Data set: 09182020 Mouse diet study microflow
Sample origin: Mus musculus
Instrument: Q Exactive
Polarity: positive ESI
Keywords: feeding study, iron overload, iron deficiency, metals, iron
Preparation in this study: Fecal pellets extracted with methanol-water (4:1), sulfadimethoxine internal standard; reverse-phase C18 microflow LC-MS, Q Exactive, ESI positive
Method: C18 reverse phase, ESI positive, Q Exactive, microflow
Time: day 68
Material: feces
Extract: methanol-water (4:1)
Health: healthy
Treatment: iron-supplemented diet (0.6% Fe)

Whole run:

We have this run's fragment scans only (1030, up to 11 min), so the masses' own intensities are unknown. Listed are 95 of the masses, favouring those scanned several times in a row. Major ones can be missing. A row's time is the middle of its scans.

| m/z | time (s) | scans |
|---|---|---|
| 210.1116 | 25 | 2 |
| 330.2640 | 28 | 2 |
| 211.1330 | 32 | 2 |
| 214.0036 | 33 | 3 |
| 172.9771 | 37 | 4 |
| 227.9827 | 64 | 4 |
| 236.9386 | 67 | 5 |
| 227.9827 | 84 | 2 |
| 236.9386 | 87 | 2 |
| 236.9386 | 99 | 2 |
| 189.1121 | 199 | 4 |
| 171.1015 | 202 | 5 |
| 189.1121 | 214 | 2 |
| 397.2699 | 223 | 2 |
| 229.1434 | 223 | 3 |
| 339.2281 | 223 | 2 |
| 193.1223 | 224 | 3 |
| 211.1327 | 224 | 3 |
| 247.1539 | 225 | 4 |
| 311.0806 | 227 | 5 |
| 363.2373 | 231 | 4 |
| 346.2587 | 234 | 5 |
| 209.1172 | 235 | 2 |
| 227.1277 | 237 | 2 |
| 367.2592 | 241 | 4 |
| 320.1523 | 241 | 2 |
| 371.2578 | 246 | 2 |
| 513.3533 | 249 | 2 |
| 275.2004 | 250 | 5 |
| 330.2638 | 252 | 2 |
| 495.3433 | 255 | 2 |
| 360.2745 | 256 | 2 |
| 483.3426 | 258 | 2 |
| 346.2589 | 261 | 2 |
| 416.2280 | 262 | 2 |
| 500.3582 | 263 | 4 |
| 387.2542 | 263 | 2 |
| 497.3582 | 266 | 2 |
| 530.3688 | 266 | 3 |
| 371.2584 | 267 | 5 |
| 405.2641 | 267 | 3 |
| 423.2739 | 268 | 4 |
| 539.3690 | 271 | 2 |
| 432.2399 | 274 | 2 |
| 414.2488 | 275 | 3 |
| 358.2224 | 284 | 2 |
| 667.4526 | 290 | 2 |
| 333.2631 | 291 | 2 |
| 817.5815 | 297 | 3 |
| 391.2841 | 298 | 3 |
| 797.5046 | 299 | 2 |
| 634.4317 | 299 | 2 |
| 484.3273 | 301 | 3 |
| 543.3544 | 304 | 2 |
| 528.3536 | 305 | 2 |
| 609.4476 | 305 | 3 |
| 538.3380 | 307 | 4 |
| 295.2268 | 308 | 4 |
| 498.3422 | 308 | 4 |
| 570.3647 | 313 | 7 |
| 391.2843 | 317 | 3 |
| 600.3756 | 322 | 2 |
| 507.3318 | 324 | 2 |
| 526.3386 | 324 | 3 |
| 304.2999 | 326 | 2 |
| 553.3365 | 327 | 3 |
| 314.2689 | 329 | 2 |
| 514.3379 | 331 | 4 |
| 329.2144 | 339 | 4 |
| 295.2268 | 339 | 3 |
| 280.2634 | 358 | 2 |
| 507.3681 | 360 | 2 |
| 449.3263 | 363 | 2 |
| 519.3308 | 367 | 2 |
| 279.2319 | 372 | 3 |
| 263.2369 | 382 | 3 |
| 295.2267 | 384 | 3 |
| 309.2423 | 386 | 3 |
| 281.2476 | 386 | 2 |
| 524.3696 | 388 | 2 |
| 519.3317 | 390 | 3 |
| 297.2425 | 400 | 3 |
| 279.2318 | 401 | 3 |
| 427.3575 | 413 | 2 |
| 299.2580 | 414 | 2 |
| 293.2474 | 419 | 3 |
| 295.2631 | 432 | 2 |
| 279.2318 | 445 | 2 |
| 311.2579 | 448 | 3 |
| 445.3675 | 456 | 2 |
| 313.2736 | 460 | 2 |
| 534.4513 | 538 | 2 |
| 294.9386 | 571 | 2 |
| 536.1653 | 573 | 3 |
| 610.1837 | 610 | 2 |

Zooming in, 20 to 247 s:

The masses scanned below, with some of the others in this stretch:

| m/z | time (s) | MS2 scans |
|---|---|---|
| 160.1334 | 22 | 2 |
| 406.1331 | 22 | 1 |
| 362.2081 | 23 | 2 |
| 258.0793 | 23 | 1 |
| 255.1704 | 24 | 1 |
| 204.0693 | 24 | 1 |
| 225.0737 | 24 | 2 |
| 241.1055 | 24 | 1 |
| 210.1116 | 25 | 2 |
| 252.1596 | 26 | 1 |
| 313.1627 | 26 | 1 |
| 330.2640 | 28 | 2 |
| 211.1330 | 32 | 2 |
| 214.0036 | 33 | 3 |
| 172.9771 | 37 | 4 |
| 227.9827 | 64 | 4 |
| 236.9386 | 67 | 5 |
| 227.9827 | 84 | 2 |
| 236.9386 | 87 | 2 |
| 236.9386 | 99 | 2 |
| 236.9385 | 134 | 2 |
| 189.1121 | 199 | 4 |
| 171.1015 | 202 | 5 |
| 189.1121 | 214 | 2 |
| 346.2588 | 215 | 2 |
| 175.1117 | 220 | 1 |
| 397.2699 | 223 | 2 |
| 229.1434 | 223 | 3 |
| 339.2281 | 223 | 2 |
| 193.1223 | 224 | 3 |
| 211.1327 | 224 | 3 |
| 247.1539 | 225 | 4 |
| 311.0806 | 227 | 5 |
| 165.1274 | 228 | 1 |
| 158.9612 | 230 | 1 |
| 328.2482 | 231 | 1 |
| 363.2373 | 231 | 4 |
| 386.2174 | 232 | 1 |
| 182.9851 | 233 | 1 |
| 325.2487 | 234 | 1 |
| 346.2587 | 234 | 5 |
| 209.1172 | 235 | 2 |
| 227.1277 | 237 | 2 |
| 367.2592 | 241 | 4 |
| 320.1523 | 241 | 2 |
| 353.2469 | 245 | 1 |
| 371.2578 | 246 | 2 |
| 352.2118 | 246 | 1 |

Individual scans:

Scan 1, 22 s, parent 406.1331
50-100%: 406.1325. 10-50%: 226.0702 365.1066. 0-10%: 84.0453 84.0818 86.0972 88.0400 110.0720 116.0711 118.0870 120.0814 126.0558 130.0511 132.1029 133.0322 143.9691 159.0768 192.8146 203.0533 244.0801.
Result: Neutral losses: C6H10O5 to 244.0801, C6H12O6 to 226.0702. Fragments with one fitting formula: 159.0768 C6H11N2O3+, 126.0558 C6H8NO2+, 120.0814 C8H10N+, 118.0870 C5H12NO2+, 116.0711 C5H10NO2+, 110.0720 C5H8N3+, 88.0400 C3H6NO2+, 86.0972 C5H12N+.

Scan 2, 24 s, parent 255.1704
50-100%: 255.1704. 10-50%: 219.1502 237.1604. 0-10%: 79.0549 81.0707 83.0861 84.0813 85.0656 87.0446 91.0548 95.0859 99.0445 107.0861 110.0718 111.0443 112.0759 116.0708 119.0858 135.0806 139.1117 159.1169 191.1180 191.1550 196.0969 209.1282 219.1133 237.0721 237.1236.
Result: Ion formula probably C13H23N2O3+.
Assigned peaks: m/z 79.0549 C6H7+ loss of C7H16N2O3 | m/z 81.0707 C6H9+ loss of C7H14N2O3 | m/z 83.0861 C6H11+ loss of C7H12N2O3 | m/z 84.0813 C5H10N+ loss of C8H13NO3 | m/z 85.0656 C5H9O+ loss of C8H14N2O2 | m/z 87.0446 C4H7O2+ loss of C9H16N2O | m/z 91.0548 C7H7+ loss of C6H16N2O3 | m/z 95.0859 C7H11+ loss of C6H12N2O3 | m/z 99.0445 C5H7O2+ loss of C8H16N2O | m/z 107.0861 C8H11+ loss of C5H12N2O3 | m/z 111.0443 C6H7O2+ loss of C7H16N2O | m/z 112.0759 C6H10NO+ loss of C7H13NO2 | m/z 116.0708 C5H10NO2+ loss of C8H13NO | m/z 119.0858 C9H11+ loss of C4H12N2O3 | m/z 135.0806 C9H11O+ loss of C4H12N2O2 | m/z 139.1117 C9H15O+ loss of C4H8N2O2 | m/z 159.1169 C12H15+ | m/z 191.1180 C11H15N2O+ | m/z 191.1550 C12H19N2+ loss of CH2O2 + H2O | m/z 196.0969 C10H14NO3+ loss of C3H9N | m/z 209.1282 C11H17N2O2+ loss of C2H6O | m/z 219.1502 C13H19N2O+ loss of 2 H2O | m/z 237.1604 C13H21N2O2+ loss of H2O | m/z 255.1704 precursor

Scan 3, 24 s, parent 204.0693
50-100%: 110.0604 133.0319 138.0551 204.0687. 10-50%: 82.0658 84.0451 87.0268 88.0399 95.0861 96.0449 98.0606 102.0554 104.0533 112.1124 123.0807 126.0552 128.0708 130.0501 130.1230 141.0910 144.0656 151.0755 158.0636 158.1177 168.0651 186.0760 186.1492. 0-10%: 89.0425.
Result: Ion formula probably C8H14NO3S+.
Assigned peaks: m/z 82.0658 C5H8N+ loss of C3H6O3S | m/z 84.0451 C4H6NO+ loss of C4H8O2S | m/z 87.0268 C4H7S+ loss of C4H7NO3 | m/z 88.0399 C3H6NO2+ loss of C5H8OS | m/z 95.0861 C7H11+ loss of CH3NO3S | m/z 96.0449 C5H6NO+ loss of C3H8O2S | m/z 98.0606 C5H8NO+ loss of C3H6O2S | m/z 102.0554 C4H8NO2+ loss of C4H6OS | m/z 104.0533 C4H10NS+ loss of C4H4O3 | m/z 110.0604 C6H8NO+ loss of C2H6O2S | m/z 112.1124 C7H14N+ loss of CO3S | m/z 123.0807 C8H11O+ loss of H3NO2S | m/z 126.0552 C6H8NO2+ loss of C2H6OS | m/z 128.0708 C6H10NO2+ loss of C2H4OS | m/z 130.0501 C5H8NO3+ loss of C3H6S | m/z 133.0319 C5H9O2S+ loss of C3H5NO | m/z 138.0551 C7H8NO2+ | m/z 141.0910 C8H13O2+ loss of HNOS | m/z 144.0656 C6H10NO3+ loss of C2H4S | m/z 158.0636 C7H12NOS+ loss of CH2O2 | m/z 204.0687 precursor

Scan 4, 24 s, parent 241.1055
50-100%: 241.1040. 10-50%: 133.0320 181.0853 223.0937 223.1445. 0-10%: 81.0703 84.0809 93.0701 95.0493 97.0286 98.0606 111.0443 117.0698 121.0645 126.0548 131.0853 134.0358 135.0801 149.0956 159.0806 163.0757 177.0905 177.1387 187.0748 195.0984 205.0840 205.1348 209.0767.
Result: Neutral losses: 2 H2O to 205.0840, 3 H2O to 187.0748, C2H4O2 to 181.0853, CH2O2 + H2O to 177.0905. Fragments with one fitting formula: 117.0698 C9H9+, 111.0443 C6H7O2+, 98.0606 C5H8NO+, 97.0286 C5H5O2+, 95.0493 C6H7O+, 93.0701 C7H9+, 84.0809 C5H10N+, 81.0703 C6H9+.

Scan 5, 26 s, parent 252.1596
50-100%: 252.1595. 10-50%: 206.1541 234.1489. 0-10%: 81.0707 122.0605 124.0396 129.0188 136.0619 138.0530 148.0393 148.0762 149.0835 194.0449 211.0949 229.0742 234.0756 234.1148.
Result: C14H22NO3+; most likely C14H21NO3 as [M+H]+. No structure assigned.
Structure candidates for C14H21NO3 [M+H]+, most likely first: CC(C)CC(NCCc1ccc(O)cc1)C(=O)O (0.10) | 8-(5-hydroxy-6-methyl-2-pyridinyl)octanoic acid, Cc1nc(CCCCCCCC(=O)O)ccc1O (0.06) | 2-[(2-hydroxy-2-phenylethyl)amino]-4-methylpentanoic acid, CC(C)CC(NCC(O)c1ccccc1)C(=O)O (0.05) | none of these (0.79)
Assigned peaks: m/z 124.0396 C6H6NO2+ loss of C8H16O | m/z 206.1541 C13H20NO+ loss of CH2O2 | m/z 234.1489 C14H20NO2+ loss of H2O | m/z 252.1595 precursor

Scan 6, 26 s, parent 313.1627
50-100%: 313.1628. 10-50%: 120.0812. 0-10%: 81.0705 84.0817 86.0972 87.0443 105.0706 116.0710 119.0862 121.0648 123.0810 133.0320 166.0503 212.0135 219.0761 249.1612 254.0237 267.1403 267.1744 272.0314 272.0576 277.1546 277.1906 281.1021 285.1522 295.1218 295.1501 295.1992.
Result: Fragments with one fitting formula: 123.0810 C8H11O+, 121.0648 C8H9O+, 120.0812 C8H10N+, 119.0862 C9H11+, 116.0710 C5H10NO2+, 105.0706 C8H9+, 87.0443 C4H7O2+, 86.0972 C5H12N+, 81.0705 C6H9+.

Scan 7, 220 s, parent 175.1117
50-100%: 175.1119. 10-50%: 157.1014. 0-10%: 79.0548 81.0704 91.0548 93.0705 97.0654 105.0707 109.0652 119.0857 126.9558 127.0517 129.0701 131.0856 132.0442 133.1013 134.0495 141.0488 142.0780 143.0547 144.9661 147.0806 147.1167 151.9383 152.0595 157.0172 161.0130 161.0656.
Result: Ion formula C12H15O+; adduct and structure open. Possibly formed in the source.
Assigned peaks: m/z 79.0548 C6H7+ loss of C6H8O | m/z 81.0704 C6H9+ loss of C6H6O | m/z 91.0548 C7H7+ loss of C5H8O | m/z 93.0705 C7H9+ loss of C5H6O | m/z 97.0654 C6H9O+ loss of C6H6 | m/z 105.0707 C8H9+ loss of C4H6O | m/z 109.0652 C7H9O+ loss of C5H6 | m/z 119.0857 C9H11+ loss of C3H4O | m/z 129.0701 C10H9+ loss of C2H6O | m/z 131.0856 C10H11+ loss of C2H4O | m/z 147.0806 C10H11O+ loss of C2H4 | m/z 157.1014 C12H13+ loss of H2O | m/z 175.1119 precursor

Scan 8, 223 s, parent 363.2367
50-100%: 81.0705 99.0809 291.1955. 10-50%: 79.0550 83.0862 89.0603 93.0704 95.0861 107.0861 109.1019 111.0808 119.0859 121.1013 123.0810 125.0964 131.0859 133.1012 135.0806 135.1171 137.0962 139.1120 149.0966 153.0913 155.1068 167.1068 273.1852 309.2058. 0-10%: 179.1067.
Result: C18H35O7+; most likely C18H34O7 as [M+H]+. No structure assigned.
Assigned peaks: m/z 79.0550 C6H7+ | m/z 81.0705 C6H9+ | m/z 83.0862 C6H11+ | m/z 89.0603 C4H9O2+ | m/z 93.0704 C7H9+ | m/z 95.0861 C7H11+ | m/z 99.0809 C6H11O+ | m/z 107.0861 C8H11+ | m/z 109.1019 C8H13+ | m/z 111.0808 C7H11O+ | m/z 119.0859 C9H11+ | m/z 123.0810 C8H11O+ | m/z 125.0964 C8H13O+ | m/z 131.0859 C10H11+ | m/z 135.0806 C9H11O+ | m/z 137.0962 C9H13O+ | m/z 139.1120 C9H15O+ | m/z 149.0966 C10H13O+ | m/z 153.0913 C9H13O2+ | m/z 155.1068 C9H15O2+ | m/z 167.1068 C10H15O2+ | m/z 179.1067 C11H15O2+ | m/z 273.1852 C18H25O2+ | m/z 291.1955 C18H27O3+

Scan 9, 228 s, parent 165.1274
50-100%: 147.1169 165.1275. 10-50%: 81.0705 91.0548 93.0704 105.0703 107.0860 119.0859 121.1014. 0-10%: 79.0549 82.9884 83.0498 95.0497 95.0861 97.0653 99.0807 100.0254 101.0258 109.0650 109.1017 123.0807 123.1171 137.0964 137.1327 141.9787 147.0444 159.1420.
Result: Ion formula C11H17O+; adduct and structure open. Possibly formed in the source.
Assigned peaks: m/z 79.0549 C6H7+ loss of C5H10O | m/z 81.0705 C6H9+ loss of C5H8O | m/z 83.0498 C5H7O+ loss of C6H10 | m/z 91.0548 C7H7+ loss of C4H10O | m/z 93.0704 C7H9+ loss of C4H8O | m/z 95.0497 C6H7O+ loss of C5H10 | m/z 95.0861 C7H11+ loss of C4H6O | m/z 97.0653 C6H9O+ loss of C5H8 | m/z 105.0703 C8H9+ loss of C3H8O | m/z 107.0860 C8H11+ loss of C3H6O | m/z 109.0650 C7H9O+ loss of C4H8 | m/z 119.0859 C9H11+ loss of C2H6O | m/z 123.0807 C8H11O+ loss of C3H6 | m/z 123.1171 C9H15+ loss of C2H2O | m/z 165.1275 precursor

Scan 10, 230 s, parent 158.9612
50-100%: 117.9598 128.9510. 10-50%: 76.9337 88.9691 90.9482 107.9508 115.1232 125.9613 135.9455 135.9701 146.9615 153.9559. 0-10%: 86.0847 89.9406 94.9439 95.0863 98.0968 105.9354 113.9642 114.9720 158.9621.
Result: Reads as inorganic or metal-containing ion.

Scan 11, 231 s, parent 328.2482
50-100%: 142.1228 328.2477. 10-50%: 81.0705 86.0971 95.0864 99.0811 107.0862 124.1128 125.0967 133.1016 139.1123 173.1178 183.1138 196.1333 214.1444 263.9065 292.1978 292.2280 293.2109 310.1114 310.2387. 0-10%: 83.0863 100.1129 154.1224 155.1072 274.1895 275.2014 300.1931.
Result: Ion formula C18H34NO4+; adduct and structure open.
Assigned peaks: m/z 81.0705 C6H9+ | m/z 83.0863 C6H11+ | m/z 86.0971 C5H12N+ | m/z 95.0864 C7H11+ | m/z 99.0811 C6H11O+ | m/z 100.1129 C6H14N+ | m/z 107.0862 C8H11+ | m/z 124.1128 C8H14N+ | m/z 125.0967 C8H13O+ | m/z 139.1123 C9H15O+ loss of C9H19NO3 | m/z 142.1228 C8H16NO+ loss of C10H18O3 | m/z 154.1224 C9H16NO+ loss of C9H18O3 | m/z 155.1072 C9H15O2+ loss of C9H19NO2 | m/z 173.1178 C9H17O3+ loss of C9H17NO | m/z 196.1333 C11H18NO2+ loss of C7H16O2 | m/z 214.1444 C11H20NO3+ loss of C7H14O | m/z 275.2014 C18H27O2+ loss of 2 H2O + NH3 | m/z 292.2280 C18H30NO2+ loss of 2 H2O | m/z 310.2387 C18H32NO3+ loss of H2O | m/z 328.2477 precursor

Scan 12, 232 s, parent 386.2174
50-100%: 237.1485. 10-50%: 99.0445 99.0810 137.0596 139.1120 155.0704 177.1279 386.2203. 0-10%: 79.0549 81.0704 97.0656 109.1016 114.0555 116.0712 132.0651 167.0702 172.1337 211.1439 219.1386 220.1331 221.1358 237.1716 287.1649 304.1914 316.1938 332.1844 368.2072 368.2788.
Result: Ion formula C19H32NO7+; adduct and structure open.
Assigned peaks: m/z 81.0704 C6H9+ | m/z 97.0656 C6H9O+ | m/z 99.0445 C5H7O2+ | m/z 99.0810 C6H11O+ | m/z 109.1016 C8H13+ | m/z 114.0555 C5H8NO2+ | m/z 116.0712 C5H10NO2+ | m/z 132.0651 C5H10NO3+ | m/z 137.0596 C8H9O2+ | m/z 139.1120 C9H15O+ | m/z 155.0704 C8H11O3+ | m/z 167.0702 C9H11O3+ | m/z 177.1279 C12H17O+ | m/z 219.1386 C14H19O2+ loss of C5H13NO5 | m/z 220.1331 C13H18NO2+ loss of C6H14O5 | m/z 237.1485 C14H21O3+ loss of C5H11NO4 | m/z 287.1649 C18H23O3+ | m/z 304.1914 C18H26NO3+ | m/z 368.2072 C19H30NO6+ loss of H2O | m/z 386.2203 precursor

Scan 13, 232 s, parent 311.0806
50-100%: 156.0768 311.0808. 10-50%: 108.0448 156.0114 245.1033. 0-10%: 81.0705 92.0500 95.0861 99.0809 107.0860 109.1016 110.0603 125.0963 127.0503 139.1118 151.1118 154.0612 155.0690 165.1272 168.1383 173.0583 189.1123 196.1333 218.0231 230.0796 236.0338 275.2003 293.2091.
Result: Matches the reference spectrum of Sulfadimethoxine. Formula C12H14N4O4S, ion [M+H]+, structure COc1cc(NS(=O)(=O)c2ccc(N)cc2)nc(OC)n1.
Assigned peaks: m/z 92.0500 C6H6N+ from *c1ccc(N)cc1 | m/z 108.0448 C6H6NO+ | m/z 110.0603 C6H8NO+ | m/z 127.0503 C5H7N2O2+ loss of C7H8N2O2S | m/z 154.0612 C6H8N3O2+ from *Nc1cc(OC)nc(OC)n1 | m/z 156.0114 C6H6NO2S+ from *S(=O)(=O)c1ccc(N)cc1 | m/z 156.0768 C6H10N3O2+ from *Nc1cc(OC)nc(OC)n1 | m/z 218.0231 C6H8N3O4S+ from *S(=O)(=O)Nc1cc(OC)nc(OC)n1 | m/z 245.1033 C12H13N4O2+ loss of H2O2S | m/z 311.0808 precursor

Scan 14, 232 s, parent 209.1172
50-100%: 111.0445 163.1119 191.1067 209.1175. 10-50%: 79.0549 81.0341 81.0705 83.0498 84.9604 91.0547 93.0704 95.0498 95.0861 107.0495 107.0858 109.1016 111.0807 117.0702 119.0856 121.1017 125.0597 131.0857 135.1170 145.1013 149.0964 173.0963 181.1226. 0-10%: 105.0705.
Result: Ion formula C12H17O3+; adduct and structure open.
Assigned peaks: m/z 79.0549 C6H7+ loss of C6H10O3 | m/z 81.0341 C5H5O+ loss of C7H12O2 | m/z 81.0705 C6H9+ loss of C6H8O3 | m/z 83.0498 C5H7O+ loss of C7H10O2 | m/z 91.0547 C7H7+ loss of C5H10O3 | m/z 93.0704 C7H9+ loss of C5H8O3 | m/z 95.0498 C6H7O+ loss of C6H10O2 | m/z 95.0861 C7H11+ loss of C5H6O3 | m/z 105.0705 C8H9+ loss of C4H8O3 | m/z 107.0495 C7H7O+ loss of C5H10O2 | m/z 107.0858 C8H11+ loss of C4H6O3 | m/z 109.1016 C8H13+ loss of C4H4O3 | m/z 111.0445 C6H7O2+ loss of C6H10O | m/z 111.0807 C7H11O+ loss of C5H6O2 | m/z 117.0702 C9H9+ loss of C3H8O3 | m/z 119.0856 C9H11+ loss of C3H6O3 | m/z 125.0597 C7H9O2+ loss of C5H8O | m/z 131.0857 C10H11+ loss of C2H6O3 | m/z 145.1013 C11H13+ loss of CH2O2 + H2O | m/z 149.0964 C10H13O+ loss of C2H4O2 | m/z 163.1119 C11H15O+ loss of CH2O2 | m/z 173.0963 C12H13O+ loss of 2 H2O | m/z 181.1226 C11H17O2+ loss of CO | m/z 191.1067 C12H15O2+ loss of H2O | m/z 209.1175 precursor

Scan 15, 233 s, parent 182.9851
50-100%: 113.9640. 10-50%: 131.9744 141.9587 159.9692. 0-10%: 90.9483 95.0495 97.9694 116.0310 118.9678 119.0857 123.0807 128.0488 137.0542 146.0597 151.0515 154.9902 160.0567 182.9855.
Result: Reads as inorganic or metal-containing ion.

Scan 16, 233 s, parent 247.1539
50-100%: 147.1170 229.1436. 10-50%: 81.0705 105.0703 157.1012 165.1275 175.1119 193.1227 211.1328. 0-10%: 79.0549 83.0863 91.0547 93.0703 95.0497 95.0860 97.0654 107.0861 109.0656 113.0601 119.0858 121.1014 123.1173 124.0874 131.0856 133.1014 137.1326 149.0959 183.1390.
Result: C12H23O5+; most likely C12H22O5 as [M+H]+. No structure assigned.
Structure candidates for C12H22O5 [M+H]+, most likely first: 3-hydroxydodecanedioic acid, O=C(O)CCCCCCCCC(O)CC(=O)O (0.43) | 6-hydroxydodecanedioic acid, O=C(O)CCCCCC(O)CCCCC(=O)O (0.08) | 5-hydroxydodecanedioic acid, O=C(O)CCCCCCC(O)CCCC(=O)O (0.05) | none of these (0.44)
Assigned peaks: m/z 81.0705 C6H9+ loss of C6H14O5 | m/z 91.0547 C7H7+ | m/z 105.0703 C8H9+ | m/z 107.0861 C8H11+ | m/z 119.0858 C9H11+ | m/z 123.1173 C9H15+ loss of C3H8O5 | m/z 157.1012 C12H13+ | m/z 165.1275 C11H17O+ | m/z 175.1119 C12H15O+ | m/z 193.1227 C12H17O2+ loss of 3 H2O | m/z 211.1328 C12H19O3+ loss of 2 H2O | m/z 229.1436 C12H21O4+ loss of H2O

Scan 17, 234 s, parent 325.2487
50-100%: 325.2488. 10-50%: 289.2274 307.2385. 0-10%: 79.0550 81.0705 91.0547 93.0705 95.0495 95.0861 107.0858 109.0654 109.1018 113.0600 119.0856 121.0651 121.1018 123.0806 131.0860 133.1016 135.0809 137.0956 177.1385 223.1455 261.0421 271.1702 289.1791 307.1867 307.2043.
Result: Ion formula C18H33N2O3+; adduct and structure open.
Assigned peaks: m/z 79.0550 C6H7+ | m/z 81.0705 C6H9+ | m/z 91.0547 C7H7+ | m/z 93.0705 C7H9+ | m/z 95.0861 C7H11+ | m/z 107.0858 C8H11+ | m/z 109.0654 C7H9O+ | m/z 109.1018 C8H13+ | m/z 119.0856 C9H11+ | m/z 121.0651 C8H9O+ | m/z 123.0806 C8H11O+ | m/z 131.0860 C10H11+ | m/z 135.0809 C9H11O+ loss of C9H22N2O2 | m/z 177.1385 C11H17N2+ loss of C7H16O3 | m/z 289.2274 C18H29N2O+ loss of 2 H2O | m/z 307.2385 C18H31N2O2+ loss of H2O | m/z 325.2488 precursor

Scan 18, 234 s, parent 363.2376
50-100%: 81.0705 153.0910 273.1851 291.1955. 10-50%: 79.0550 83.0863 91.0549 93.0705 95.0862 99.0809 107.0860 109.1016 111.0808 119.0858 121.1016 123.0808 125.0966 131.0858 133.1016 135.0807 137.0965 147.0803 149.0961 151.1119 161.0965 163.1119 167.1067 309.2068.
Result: C18H35O7+; most likely C18H34O7 as [M+H]+. No structure assigned.
Assigned peaks: m/z 79.0550 C6H7+ | m/z 81.0705 C6H9+ | m/z 83.0863 C6H11+ | m/z 91.0549 C7H7+ | m/z 93.0705 C7H9+ | m/z 95.0862 C7H11+ | m/z 99.0809 C6H11O+ | m/z 107.0860 C8H11+ | m/z 109.1016 C8H13+ | m/z 111.0808 C7H11O+ | m/z 119.0858 C9H11+ | m/z 123.0808 C8H11O+ | m/z 125.0966 C8H13O+ | m/z 131.0858 C10H11+ | m/z 135.0807 C9H11O+ | m/z 137.0965 C9H13O+ | m/z 147.0803 C10H11O+ | m/z 149.0961 C10H13O+ | m/z 151.1119 C10H15O+ | m/z 153.0910 C9H13O2+ | m/z 161.0965 C11H13O+ | m/z 163.1119 C11H15O+ | m/z 167.1067 C10H15O2+ | m/z 273.1851 C18H25O2+ | m/z 291.1955 C18H27O3+ | m/z 309.2068 C18H29O4+ loss of 3 H2O

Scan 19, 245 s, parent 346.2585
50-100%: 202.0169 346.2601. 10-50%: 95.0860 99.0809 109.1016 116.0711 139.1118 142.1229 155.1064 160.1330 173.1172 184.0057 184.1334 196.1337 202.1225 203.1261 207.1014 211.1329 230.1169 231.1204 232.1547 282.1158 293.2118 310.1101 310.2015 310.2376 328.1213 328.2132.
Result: Ion formula C18H36NO5+; adduct and structure open. This scan alone may not settle the call.

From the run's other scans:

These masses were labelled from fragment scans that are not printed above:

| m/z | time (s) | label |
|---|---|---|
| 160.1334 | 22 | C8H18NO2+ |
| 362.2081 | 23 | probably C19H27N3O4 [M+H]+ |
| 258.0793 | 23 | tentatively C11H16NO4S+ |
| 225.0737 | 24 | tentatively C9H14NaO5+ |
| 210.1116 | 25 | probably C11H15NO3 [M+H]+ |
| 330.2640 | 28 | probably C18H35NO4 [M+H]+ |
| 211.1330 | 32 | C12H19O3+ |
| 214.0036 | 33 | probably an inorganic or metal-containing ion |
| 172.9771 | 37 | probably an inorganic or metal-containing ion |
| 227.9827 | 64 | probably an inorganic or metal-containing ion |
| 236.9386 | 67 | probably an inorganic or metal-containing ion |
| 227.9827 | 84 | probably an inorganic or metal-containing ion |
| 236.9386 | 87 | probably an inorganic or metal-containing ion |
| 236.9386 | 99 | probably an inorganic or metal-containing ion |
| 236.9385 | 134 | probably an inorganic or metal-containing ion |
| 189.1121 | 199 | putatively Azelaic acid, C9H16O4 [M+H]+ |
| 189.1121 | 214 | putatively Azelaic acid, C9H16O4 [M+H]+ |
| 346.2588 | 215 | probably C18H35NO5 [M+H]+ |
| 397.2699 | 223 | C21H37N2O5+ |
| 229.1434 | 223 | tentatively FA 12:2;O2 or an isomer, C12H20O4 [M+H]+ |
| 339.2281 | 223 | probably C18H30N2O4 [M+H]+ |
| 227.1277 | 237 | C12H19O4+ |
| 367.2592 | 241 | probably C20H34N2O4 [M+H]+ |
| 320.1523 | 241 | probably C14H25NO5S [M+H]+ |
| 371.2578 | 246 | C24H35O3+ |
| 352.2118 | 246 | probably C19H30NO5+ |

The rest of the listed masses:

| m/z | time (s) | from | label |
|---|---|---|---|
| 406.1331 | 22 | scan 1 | no label |
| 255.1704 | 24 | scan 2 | tentatively C13H23N2O3+ |
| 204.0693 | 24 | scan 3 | tentatively C8H14NO3S+ |
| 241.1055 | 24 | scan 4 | no label |
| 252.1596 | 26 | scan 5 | probably C14H21NO3 [M+H]+ |
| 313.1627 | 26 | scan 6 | no label |
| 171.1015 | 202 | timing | probably [M+H-H2O]+ of the molecule that gives 189.1121 (putatively Azelaic acid) |
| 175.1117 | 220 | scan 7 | C12H15O+ |
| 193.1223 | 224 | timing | probably [M+H-2H2O]+ of the molecule that gives 229.1434 (tentatively FA 12:2;O2 or an isomer) |
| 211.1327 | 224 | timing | probably [M+H-H2O]+ of the molecule that gives 229.1434 (tentatively FA 12:2;O2 or an isomer) |
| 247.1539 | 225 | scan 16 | probably C12H22O5 [M+H]+ |
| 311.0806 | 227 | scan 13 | putatively Sulfadimethoxine, C12H14N4O4S [M+H]+, often an added standard |
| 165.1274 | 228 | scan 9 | C11H17O+ |
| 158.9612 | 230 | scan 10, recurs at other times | probably an inorganic or metal-containing ion (perhaps background, or a peak's tail) |
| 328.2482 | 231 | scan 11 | C18H34NO4+ |
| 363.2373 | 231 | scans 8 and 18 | probably C18H34O7 [M+H]+ |
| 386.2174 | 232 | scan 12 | C19H32NO7+ |
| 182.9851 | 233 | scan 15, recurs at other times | probably an inorganic or metal-containing ion (perhaps background, or a peak's tail) |
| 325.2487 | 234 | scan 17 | C18H33N2O3+ |
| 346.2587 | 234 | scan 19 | probably C18H36NO5+ |
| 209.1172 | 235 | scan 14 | C12H17O3+ |
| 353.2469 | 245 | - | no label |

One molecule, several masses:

- At 199 s, 2 masses probably come from one molecule, putatively Azelaic acid (C9H16O4): 189.1121 [M+H]+ and 171.1015 [M+H-H2O]+.
- At 223 s, 3 masses probably come from one molecule, tentatively FA 12:2;O2 or an isomer (C12H20O4): 229.1434 [M+H]+, 211.1327 [M+H-H2O]+ and 193.1223 [M+H-2H2O]+.